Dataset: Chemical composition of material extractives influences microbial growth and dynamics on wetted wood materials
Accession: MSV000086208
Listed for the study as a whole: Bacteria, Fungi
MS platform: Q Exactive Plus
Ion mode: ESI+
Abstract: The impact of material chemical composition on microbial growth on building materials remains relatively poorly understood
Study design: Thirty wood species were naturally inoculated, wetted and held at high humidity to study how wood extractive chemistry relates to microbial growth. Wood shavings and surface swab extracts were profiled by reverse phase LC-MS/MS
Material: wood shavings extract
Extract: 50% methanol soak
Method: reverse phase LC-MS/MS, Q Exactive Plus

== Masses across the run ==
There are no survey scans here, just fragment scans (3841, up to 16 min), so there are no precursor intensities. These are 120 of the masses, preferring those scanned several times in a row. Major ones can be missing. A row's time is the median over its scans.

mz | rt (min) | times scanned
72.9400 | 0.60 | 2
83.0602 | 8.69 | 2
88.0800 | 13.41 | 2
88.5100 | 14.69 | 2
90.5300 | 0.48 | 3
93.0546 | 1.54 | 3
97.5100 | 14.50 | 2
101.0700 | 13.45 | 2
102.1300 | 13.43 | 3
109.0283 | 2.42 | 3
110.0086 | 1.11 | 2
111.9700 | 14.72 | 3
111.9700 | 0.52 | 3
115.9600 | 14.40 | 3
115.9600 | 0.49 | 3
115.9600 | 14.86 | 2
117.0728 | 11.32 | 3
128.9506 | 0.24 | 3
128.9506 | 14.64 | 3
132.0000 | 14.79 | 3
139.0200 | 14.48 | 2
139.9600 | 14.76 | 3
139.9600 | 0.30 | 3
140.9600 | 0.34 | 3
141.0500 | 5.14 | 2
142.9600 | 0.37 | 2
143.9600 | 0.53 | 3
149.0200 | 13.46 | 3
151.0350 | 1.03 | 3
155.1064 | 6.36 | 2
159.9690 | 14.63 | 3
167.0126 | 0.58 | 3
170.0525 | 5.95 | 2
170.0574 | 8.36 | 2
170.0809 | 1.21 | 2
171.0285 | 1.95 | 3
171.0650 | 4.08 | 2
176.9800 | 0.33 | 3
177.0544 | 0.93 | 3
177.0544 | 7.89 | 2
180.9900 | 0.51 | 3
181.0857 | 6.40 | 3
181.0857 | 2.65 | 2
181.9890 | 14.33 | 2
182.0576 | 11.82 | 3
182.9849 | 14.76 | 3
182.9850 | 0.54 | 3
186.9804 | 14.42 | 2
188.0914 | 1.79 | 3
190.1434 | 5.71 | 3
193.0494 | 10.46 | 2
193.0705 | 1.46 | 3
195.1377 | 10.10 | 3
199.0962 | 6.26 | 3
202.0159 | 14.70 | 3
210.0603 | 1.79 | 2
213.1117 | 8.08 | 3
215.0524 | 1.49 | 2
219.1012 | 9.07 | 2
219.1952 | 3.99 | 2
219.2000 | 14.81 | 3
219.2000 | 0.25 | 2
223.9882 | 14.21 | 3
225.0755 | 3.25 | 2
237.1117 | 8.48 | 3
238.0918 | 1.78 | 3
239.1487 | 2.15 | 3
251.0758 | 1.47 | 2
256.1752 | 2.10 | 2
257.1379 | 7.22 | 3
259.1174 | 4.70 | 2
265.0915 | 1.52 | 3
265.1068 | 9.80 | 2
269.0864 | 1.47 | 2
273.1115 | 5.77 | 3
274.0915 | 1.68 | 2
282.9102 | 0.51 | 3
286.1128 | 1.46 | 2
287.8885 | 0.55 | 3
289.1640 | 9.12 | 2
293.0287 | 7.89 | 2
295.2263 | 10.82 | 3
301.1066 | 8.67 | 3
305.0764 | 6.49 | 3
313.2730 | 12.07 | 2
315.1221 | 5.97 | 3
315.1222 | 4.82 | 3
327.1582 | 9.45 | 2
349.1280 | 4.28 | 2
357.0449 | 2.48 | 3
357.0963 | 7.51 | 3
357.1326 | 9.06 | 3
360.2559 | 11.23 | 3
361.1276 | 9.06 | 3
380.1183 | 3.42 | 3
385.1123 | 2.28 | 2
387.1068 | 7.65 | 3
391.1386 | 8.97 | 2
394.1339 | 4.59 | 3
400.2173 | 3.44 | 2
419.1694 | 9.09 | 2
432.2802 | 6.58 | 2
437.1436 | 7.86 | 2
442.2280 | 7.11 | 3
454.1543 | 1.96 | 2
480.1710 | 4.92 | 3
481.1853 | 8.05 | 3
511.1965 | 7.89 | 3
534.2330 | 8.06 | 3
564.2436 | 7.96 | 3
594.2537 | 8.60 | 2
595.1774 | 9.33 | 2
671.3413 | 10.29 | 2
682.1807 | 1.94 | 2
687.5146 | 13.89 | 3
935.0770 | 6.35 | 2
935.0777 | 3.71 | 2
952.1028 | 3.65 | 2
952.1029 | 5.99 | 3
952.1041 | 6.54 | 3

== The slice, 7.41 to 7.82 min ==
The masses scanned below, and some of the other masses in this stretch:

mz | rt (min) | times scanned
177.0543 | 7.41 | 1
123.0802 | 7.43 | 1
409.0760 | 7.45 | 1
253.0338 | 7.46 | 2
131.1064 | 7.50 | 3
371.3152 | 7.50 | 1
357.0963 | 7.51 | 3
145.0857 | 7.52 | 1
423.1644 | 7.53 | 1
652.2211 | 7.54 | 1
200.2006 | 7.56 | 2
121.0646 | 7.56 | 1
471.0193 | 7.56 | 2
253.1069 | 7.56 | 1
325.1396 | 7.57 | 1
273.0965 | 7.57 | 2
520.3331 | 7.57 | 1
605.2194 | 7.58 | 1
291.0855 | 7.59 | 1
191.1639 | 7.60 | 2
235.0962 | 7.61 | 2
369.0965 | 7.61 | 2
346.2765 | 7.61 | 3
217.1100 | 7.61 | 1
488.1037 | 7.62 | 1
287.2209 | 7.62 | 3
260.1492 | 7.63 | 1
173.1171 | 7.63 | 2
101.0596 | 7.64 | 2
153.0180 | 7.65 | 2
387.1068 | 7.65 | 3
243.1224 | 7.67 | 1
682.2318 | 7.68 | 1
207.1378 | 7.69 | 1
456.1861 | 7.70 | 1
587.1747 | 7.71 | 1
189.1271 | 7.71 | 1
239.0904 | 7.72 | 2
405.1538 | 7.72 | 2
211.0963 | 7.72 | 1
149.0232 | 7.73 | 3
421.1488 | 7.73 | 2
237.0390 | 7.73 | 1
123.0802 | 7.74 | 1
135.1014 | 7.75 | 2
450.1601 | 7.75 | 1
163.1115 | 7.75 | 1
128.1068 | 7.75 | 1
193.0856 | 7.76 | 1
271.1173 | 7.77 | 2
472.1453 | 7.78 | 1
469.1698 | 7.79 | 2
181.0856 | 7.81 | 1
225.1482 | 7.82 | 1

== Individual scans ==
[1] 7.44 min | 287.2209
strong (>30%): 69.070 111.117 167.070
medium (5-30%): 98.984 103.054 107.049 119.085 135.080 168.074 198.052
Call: Assigned product ions: 119.085 C9H11+, 111.117 C8H15+, 69.070 C5H9+. Likely 2,2,4-Trimethyl-1,3-pentadienol diisobutyrate, CC(C)C(=O)OCC(C)(C)C(OC(=O)C(C)C)C(C)C (C16H30O4, [M+H]+). (p = 0.79). Class: Carboxylic acids and derivatives.
Candidates for C16H30O4 [M+H]+, with the chance of each: 2,2,4-Trimethyl-1,3-pentadienol diisobutyrate, CC(C)C(=O)OCC(C)(C)C(OC(=O)C(C)C)C(C)C: 79%; other: 21%

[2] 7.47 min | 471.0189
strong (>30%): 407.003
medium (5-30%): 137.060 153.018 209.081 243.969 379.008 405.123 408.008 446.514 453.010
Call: Precursor loses H2O to 453.010, CH2O2 + H2O to 407.003. Best ion formula, uncertain: C21H11O13+. (p = 0.89).
Candidates for C21H10O13 [M+H]+, with the chance of each: Flavogallonic acid, O=C(O)c1cc(O)c(O)c(O)c1-c1c(O)c(O)c2oc(=O)c3cc(O)c(O)c4oc(=O)c1c2c43: 28%; Valoneic acid dilactone, O=C(O)c1cc(O)c(O)c(O)c1Oc1cc2c(=O)oc3c(O)c(O)cc4c(=O)oc(c1O)c2c34: 18%; O=C(O)c1cc(O)c(O)c(O)c1Oc1c(O)cc2c(=O)oc3c(O)c(O)cc4c(=O)oc1c2c34: 8%; O=C(O)c1cc(O)c(Oc2cc3c(=O)oc4c(O)c(O)cc5c(=O)oc(c2O)c3c45)c(O)c1O: 7%; Sanguisorbic acid dilactone, O=C(O)c1cc(O)c(O)c(Oc2c(O)c(=O)c3oc(O)c4cc(O)c(=O)c5oc(O)c2c3c45)c1: 6%; other: 33%

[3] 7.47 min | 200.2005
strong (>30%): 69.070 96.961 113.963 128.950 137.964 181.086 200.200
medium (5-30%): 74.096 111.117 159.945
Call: Best ion formula, uncertain: C12H26NO+. This spectrum alone may not be enough to confirm it.

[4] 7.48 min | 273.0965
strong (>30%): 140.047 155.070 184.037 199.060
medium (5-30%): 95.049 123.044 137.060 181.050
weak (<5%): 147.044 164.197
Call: Assigned ions: 199.060 C9H11O5+, 181.050 C9H9O4+, 155.070 C8H11O3+, 123.044 C7H7O2+. Likely formula C12H16O7 ([M+H]+, ion C12H17O7+). (p = 1.00). Class: Benzene and substituted derivatives.
Candidates for C12H16O7 [M+H]+, with the chance of each: COc1cc(C(=O)O)cc(OC)c1OCC(O)CO (in silico): 13%; 2,3-dihydroxypropyl 4-hydroxy-3,5-dimethoxybenzoate, COc1cc(C(=O)OCC(O)CO)cc(OC)c1O: 10%; COc1cc(C(=O)OC(CO)CO)cc(OC)c1O: 10%; COc1cc(C(=O)O)cc(OC)c1OC(CO)CO (in silico): 3%; other: 64%

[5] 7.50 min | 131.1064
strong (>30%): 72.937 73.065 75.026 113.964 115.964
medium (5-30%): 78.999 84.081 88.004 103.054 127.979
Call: By mass alone: 84.081 C5H10N+.

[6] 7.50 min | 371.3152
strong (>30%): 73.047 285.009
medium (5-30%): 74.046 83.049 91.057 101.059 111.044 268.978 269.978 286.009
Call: Likely siloxane background ion. (p = 0.95)

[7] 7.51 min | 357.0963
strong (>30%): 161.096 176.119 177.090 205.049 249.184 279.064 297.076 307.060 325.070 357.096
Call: Precursor loses CH4O to 325.070, C2H4O2 to 297.076. Fragments: 325.070 C18H13O6+, 297.076 C17H13O5+, 161.096 C11H13O+. Likely formula C19H16O7 ([M+H]+, ion C19H17O7+). (p = 0.87)

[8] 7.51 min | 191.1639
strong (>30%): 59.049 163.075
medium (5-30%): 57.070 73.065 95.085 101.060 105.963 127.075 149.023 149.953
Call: Assigned ions: 59.049 C3H7O+, 57.070 C4H9+. Likely formula C10H22O3 ([M+H]+, ion C10H23O3+). (p = 0.85).
Candidates for C10H22O3 [M+H]+, with the chance of each: 1-(1-butoxypropan-2-yloxy)propan-2-ol, CCCCOCC(C)OCC(C)O: 20%; 2-(2-butoxypropoxy)propan-1-ol, CCCCOC(C)COC(C)CO: 4%; other: 76%

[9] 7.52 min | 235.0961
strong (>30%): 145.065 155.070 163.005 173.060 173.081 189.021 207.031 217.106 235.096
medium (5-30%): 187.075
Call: Likely formula C13H14O4 ([M+H]+, ion C13H15O4+).

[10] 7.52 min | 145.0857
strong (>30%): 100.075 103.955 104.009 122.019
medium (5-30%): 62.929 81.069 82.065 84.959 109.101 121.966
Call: Precursor loses CH2O2 + H2O to 81.069. Likely formula C7H12O3 ([M+H]+, ion C7H13O3+). Some main peaks are unassigned, so the spectrum may be mixed.

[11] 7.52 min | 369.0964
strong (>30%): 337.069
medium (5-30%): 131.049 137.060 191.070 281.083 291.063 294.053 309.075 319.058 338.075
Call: Assigned product ions: 337.069 C19H13O6+, 319.058 C19H11O5+, 309.075 C18H13O5+, 191.070 C11H11O3+. Composition C20H17O7+; not identified further. (p = 0.97)

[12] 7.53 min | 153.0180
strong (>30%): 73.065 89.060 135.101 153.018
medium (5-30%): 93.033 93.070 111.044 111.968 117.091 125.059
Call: Best ion formula, uncertain: C7H5O4+. Some main peaks are unassigned, so the spectrum may be mixed.

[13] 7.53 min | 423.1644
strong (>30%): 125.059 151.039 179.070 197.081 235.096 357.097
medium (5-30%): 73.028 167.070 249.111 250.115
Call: Fragments: 235.096 C13H15O4+, 179.070 C10H11O3+, 151.039 C8H7O3+, 125.059 C7H9O2+. Composition C21H27O9+; not identified further. (p = 0.99)

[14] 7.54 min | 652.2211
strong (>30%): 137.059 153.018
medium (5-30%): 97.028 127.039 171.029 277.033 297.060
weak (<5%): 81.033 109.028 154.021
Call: Fragment formulas: 297.060 C13H13O8+, 171.029 C7H7O5+, 153.018 C7H5O4+, 137.059 C8H9O2+, 127.039 C6H7O3+, 97.028 C5H5O2+. Best ion formula, uncertain: C30H38NO15+. (p = 0.51)

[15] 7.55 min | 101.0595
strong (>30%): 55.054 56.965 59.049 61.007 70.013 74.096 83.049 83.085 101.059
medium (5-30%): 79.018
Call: Precursor loses H2O to 83.049, C2H2O to 59.049, CH2O2 to 55.054. Fragments: 83.049 C5H7O+, 59.049 C3H7O+, 55.054 C4H7+. Likely formula C5H8O2 ([M+H]+, ion C5H9O2+).

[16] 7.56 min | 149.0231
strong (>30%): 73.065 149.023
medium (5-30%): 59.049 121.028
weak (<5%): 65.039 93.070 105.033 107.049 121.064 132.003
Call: Precursor loses CO to 121.028. Best ion formula, uncertain: C8H5O3+. A better scan would help confirm this.

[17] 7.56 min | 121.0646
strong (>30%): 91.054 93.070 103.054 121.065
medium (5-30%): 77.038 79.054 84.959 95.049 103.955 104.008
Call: Fragment formulas: 103.054 C8H7+, 93.070 C7H9+, 91.054 C7H7+. Composition C8H9O+; not identified further. (p = 1.00)

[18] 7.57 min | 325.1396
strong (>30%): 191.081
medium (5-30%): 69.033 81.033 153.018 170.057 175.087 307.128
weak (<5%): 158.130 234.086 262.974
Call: Fragment formulas: 307.128 C15H19N2O5+, 191.081 C10H11N2O2+, 81.033 C5H5O+. Likely Quinoxalinedione + 2Methyl +, Cc1cc2[nH]c(=O)c(=O)n(CC(O)C(O)C(O)CO)c2cc1C (C15H20N2O6, [M+H]+). (p = 0.81).
Candidates for C15H20N2O6 [M+H]+, with the chance of each: Quinoxalinedione + 2Methyl +, Cc1cc2[nH]c(=O)c(=O)n(CC(O)C(O)C(O)CO)c2cc1C: 81%; other: 19%

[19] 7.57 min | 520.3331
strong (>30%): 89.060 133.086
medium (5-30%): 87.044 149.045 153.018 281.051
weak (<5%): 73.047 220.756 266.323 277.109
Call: Fragments: 153.018 C7H5O4+, 133.086 C6H13O3+, 89.060 C4H9O2+, 87.044 C4H7O2+. [M+NH4]+ of C22H46O12; best candidate, uncertain: undecaethylene glycol, OCCOCCOCCOCCOCCOCCOCCOCCOCCOCCOCCO. (p = 0.55).
Candidates for C22H46O12 [M+NH4]+, with the chance of each: undecaethylene glycol, OCCOCCOCCOCCOCCOCCOCCOCCOCCOCCOCCO: 55%; other: 45%

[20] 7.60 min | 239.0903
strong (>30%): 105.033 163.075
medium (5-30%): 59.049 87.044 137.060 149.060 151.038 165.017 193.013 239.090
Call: Best ion formula, uncertain: C12H15O5+. A better scan would help confirm this. (p = 0.85)

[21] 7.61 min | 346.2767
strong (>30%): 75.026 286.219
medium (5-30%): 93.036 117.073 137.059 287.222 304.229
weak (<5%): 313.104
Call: Precursor loses C3H6 to 304.229. Formula candidates: C19H40NO2S+ 0.29.

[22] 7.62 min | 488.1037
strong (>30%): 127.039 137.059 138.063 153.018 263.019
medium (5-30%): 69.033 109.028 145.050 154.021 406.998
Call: Best ion formula, uncertain: C19H22NO14+. (p = 0.68).
Candidates for C19H18O14 [M+NH4]+, with the chance of each: O=C(OCC1OC(O)C(O)(OC(=O)c2cc(O)c(O)c(O)c2)C1O)c1cc(O)c(O)c(O)c1: 35%; other: 65%

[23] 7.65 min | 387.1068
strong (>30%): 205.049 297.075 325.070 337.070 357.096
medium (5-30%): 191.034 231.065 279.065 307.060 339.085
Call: Assigned product ions: 357.096 C19H17O7+, 337.070 C19H13O6+, 325.070 C18H13O6+, 297.075 C17H13O5+, 279.065 C17H11O4+, 205.049 C11H9O4+. Likely formula C20H18O8 ([M+H]+, ion C20H19O8+). (p = 0.97)

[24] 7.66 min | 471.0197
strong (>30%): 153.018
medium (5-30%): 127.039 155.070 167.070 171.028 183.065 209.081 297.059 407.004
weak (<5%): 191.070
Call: Best ion formula, uncertain: C21H11O13+. A better scan would help confirm this.

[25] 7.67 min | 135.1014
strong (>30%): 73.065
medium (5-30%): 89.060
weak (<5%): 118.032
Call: Precursor loses C2H6O to 89.060. Peaks explained: 89.060 C4H9O2+, 73.065 C4H9O+. Likely 2-(2-Ethoxyethoxy)ethanol, CCOCCOCCO (C6H14O3, [M+H]+). (p = 0.80).
Candidates for C6H14O3 [M+H]+, with the chance of each: 2-(2-Ethoxyethoxy)ethanol, CCOCCOCCO: 80%; other: 20%

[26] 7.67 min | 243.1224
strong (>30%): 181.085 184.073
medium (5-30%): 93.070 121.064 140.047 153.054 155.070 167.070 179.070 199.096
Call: Assigned product ions: 181.085 C10H13O3+, 179.070 C10H11O3+, 153.054 C8H9O3+. C12H19O5+ fits the precursor's mass; [M+H]+ of C12H18O5. Structure not assigned.

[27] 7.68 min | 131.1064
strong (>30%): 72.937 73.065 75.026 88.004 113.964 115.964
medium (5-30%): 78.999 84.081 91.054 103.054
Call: By mass alone: 84.081 C5H10N+.

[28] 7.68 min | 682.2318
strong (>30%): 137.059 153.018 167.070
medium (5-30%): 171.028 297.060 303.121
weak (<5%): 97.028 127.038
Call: Formula candidates: C31H40NO16+ 0.59. Assuming C31H40NO16+: assigned product ions: 167.070 C9H11O3+, 153.018 C7H5O4+, 137.059 C8H9O2+.

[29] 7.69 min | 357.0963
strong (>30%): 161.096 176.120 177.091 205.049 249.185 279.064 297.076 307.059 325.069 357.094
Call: Precursor loses CH4O to 325.069, C2H4O2 to 297.076. Fragment formulas: 325.069 C18H13O6+, 297.076 C17H13O5+, 161.096 C11H13O+. Likely formula C19H16O7 ([M+H]+, ion C19H17O7+). (p = 0.86)

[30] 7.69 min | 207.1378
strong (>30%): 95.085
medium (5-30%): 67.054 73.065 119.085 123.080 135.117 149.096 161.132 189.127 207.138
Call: Fragments: 149.096 C10H13O+, 123.080 C8H11O+, 119.085 C9H11+, 95.085 C7H11+, 73.065 C4H9O+, 67.054 C5H7+. Composition C13H19O2+; not identified further. (p = 1.00).
Candidates for C13H18O2 [M+H]+, with the chance of each: 4-Oxo-b-ionone, CC(=O)C=CC1=C(C)C(=O)CCC1(C)C: 8%; 3,5,5-trimethyl-4-[(E)-3-oxobut-1-enyl]cyclohex-2-en-1-one, CC(=O)C=CC1C(C)=CC(=O)CC1(C)C: 5%; other: 87%

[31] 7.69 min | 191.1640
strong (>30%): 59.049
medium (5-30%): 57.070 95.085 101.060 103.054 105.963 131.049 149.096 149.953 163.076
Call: Peaks explained: 101.060 C5H9O2+, 95.085 C7H11+, 59.049 C3H7O+, 57.070 C4H9+. Likely formula C10H22O3 ([M+H]+, ion C10H23O3+). (p = 0.86).
Candidates for C10H22O3 [M+H]+, with the chance of each: 1-(1-butoxypropan-2-yloxy)propan-2-ol, CCCCOCC(C)OCC(C)O: 20%; 2-(2-butoxypropoxy)propan-1-ol, CCCCOC(C)COC(C)CO: 4%; other: 76%

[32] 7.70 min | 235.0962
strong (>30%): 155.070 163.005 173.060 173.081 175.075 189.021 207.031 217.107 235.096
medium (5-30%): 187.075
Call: Precursor loses C2H4O2 to 175.075. Assigned ions: 187.075 C12H11O2+, 175.075 C11H11O2+, 173.060 C11H9O2+, 155.070 C8H11O3+. Likely formula C13H14O4 ([M+H]+, ion C13H15O4+).

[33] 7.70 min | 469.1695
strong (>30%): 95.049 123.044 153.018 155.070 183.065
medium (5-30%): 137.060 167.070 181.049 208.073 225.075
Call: Assigned ions: 183.065 C9H11O4+, 155.070 C8H11O3+, 123.044 C7H7O2+. Likely formula C22H28O11 ([M+H]+, ion C22H29O11+). (p = 0.83)

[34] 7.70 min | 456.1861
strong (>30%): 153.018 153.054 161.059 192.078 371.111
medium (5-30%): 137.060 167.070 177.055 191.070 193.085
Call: Peaks explained: 371.111 C20H19O7+, 161.059 C10H9O2+, 153.054 C8H9O3+, 153.018 C7H5O4+. Likely formula C21H26O10 ([M+NH4]+, ion C21H30NO10+). (p = 0.98)

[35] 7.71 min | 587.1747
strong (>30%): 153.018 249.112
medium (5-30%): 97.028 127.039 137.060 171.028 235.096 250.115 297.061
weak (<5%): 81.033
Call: Peaks explained: 249.112 C14H17O4+, 235.096 C13H15O4+, 153.018 C7H5O4+, 137.060 C8H9O2+. Composition C29H31O13+; not identified further. (p = 0.95)

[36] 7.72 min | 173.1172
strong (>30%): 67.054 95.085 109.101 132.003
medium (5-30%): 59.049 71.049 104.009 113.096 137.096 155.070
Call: Assigned product ions: 137.096 C9H13O+, 113.096 C7H13O+, 109.101 C8H13+, 95.085 C7H11+, 71.049 C4H7O+, 67.054 C5H7+. Likely formula C9H16O3 ([M+H]+, ion C9H17O3+). (p = 0.97)

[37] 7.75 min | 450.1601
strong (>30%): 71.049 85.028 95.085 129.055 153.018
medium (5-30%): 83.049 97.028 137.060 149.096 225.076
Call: Best ion formula, uncertain: C18H28NO12+. (p = 0.83)

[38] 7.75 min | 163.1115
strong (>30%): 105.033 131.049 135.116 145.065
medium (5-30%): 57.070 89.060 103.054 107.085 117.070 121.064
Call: Precursor loses CO to 135.116, C3H6 to 121.064, C2H6O to 117.070. Peaks explained: 135.116 C10H15+, 121.064 C8H9O+, 107.085 C8H11+, 105.033 C7H5O+, 103.054 C8H7+, 57.070 C4H9+. Composition C11H15O+; not identified further. (p = 0.99)

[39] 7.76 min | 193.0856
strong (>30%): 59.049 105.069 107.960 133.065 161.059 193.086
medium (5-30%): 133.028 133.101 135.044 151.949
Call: Precursor loses CH4O to 161.059, C2H4O2 to 133.065. Best ion formula, uncertain: C11H13O3+. This ion alone may not settle the call. (p = 0.78)

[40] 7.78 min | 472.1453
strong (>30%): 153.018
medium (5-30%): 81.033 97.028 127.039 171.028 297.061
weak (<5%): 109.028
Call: Peaks explained: 297.061 C13H13O8+, 171.028 C7H7O5+, 153.018 C7H5O4+, 127.039 C6H7O3+, 97.028 C5H5O2+, 81.033 C5H5O+. Likely formula C20H22O12 ([M+NH4]+, ion C20H26NO12+). (p = 0.99).
Candidates for C20H22O12 [M+NH4]+, with the chance of each: COc1cc(OC2OC(COC(=O)c3cc(O)c(O)c(O)c3)C(O)C(O)C2O)ccc1O: 19%; other: 81%

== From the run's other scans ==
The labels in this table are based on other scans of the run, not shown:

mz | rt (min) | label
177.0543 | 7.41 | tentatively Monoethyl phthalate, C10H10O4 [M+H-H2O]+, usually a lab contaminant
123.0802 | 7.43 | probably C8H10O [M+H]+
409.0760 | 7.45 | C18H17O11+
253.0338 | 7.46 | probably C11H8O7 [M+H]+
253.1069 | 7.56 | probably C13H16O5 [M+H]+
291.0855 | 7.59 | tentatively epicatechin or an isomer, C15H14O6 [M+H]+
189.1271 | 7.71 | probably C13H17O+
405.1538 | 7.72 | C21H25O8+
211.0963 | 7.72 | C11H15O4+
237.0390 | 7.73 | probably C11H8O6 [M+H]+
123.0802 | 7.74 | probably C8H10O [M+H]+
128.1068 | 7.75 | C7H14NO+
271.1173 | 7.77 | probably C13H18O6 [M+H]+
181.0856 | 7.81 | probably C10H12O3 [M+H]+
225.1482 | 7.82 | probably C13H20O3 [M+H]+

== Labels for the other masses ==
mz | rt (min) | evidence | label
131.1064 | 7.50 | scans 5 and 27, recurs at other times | not assigned (perhaps background, or a peak's tail)
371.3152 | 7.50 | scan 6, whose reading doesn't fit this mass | not assigned
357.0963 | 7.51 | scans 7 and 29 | probably C19H16O7 [M+H]+
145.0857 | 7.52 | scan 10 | probably C7H12O3 [M+H]+ (the spectrum may be mixed)
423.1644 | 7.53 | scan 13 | C21H27O9+
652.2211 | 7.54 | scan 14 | tentatively C30H38NO15+
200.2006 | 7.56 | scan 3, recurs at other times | tentatively C12H26NO+ (perhaps background, or a peak's tail)
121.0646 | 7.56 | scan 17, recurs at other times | C8H9O+ (perhaps background, or a peak's tail)
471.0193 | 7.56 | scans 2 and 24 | tentatively C21H11O13+
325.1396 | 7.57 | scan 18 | likely Quinoxalinedione + 2Methyl +, C15H20N2O6 [M+H]+
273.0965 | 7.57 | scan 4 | probably C12H16O7 [M+H]+
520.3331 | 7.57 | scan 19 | tentatively undecaethylene glycol, C22H46O12 [M+NH4]+, usually a lab contaminant
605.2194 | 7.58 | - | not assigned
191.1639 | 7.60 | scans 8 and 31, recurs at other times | probably C10H22O3 [M+H]+ (perhaps background, or a peak's tail)
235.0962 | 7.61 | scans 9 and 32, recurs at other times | probably C13H14O4 [M+H]+ (perhaps background, or a peak's tail)
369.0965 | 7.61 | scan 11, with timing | probably [M+H-H2O]+ of the molecule that gives 387.1068 (C20H18O8)
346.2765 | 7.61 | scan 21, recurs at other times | not assigned (perhaps background, or a peak's tail)
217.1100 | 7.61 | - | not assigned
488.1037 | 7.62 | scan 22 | tentatively C19H22NO14+
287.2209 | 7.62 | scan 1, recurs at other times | likely 2,2,4-Trimethyl-1,3-pentadienol diisobutyrate, C16H30O4 [M+H]+, usually a lab contaminant (perhaps background, or a peak's tail)
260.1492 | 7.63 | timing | probably [M+NH4]+ of the molecule that gives 243.1224 (C12H18O5)
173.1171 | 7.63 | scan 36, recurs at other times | probably C9H16O3 [M+H]+ (perhaps background, or a peak's tail)
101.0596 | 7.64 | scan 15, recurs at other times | probably C5H8O2 [M+H]+ (perhaps background, or a peak's tail)
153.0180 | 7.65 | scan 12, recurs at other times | tentatively C7H5O4+ (the spectrum may be mixed) (perhaps background, or a peak's tail)
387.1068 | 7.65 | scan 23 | probably C20H18O8 [M+H]+
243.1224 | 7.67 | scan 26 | probably C12H18O5 [M+H]+
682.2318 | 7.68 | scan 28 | not assigned
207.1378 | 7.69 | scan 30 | C13H19O2+
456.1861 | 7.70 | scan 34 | probably C21H26O10 [M+NH4]+
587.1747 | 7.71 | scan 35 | C29H31O13+
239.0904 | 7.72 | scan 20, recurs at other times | tentatively C12H15O5+ (perhaps background, or a peak's tail)
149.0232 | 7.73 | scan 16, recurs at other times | tentatively C8H5O3+ (perhaps background, or a peak's tail)
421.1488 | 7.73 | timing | probably [M+H-H2O]+ of the molecule that gives 456.1861 (C21H26O10)
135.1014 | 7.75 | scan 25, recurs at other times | likely 2-(2-Ethoxyethoxy)ethanol, C6H14O3 [M+H]+, usually a lab contaminant (perhaps background, or a peak's tail)
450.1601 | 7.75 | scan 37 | tentatively C18H28NO12+
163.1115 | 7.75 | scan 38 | C11H15O+
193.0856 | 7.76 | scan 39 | tentatively C11H13O3+
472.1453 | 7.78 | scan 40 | probably C20H22O12 [M+NH4]+
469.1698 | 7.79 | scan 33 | probably C22H28O11 [M+H]+

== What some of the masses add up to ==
- At 7.65 min, 2 masses probably come from one molecule, C20H18O8: 387.1068 [M+H]+ and 369.0965 [M+H-H2O]+.
- At 7.67 min, 2 masses probably come from one molecule, C12H18O5: 243.1224 [M+H]+ and 260.1492 [M+NH4]+.
- At 7.70 min, 2 masses probably come from one molecule, C21H26O10: 456.1861 [M+NH4]+ and 421.1488 [M+H-H2O]+.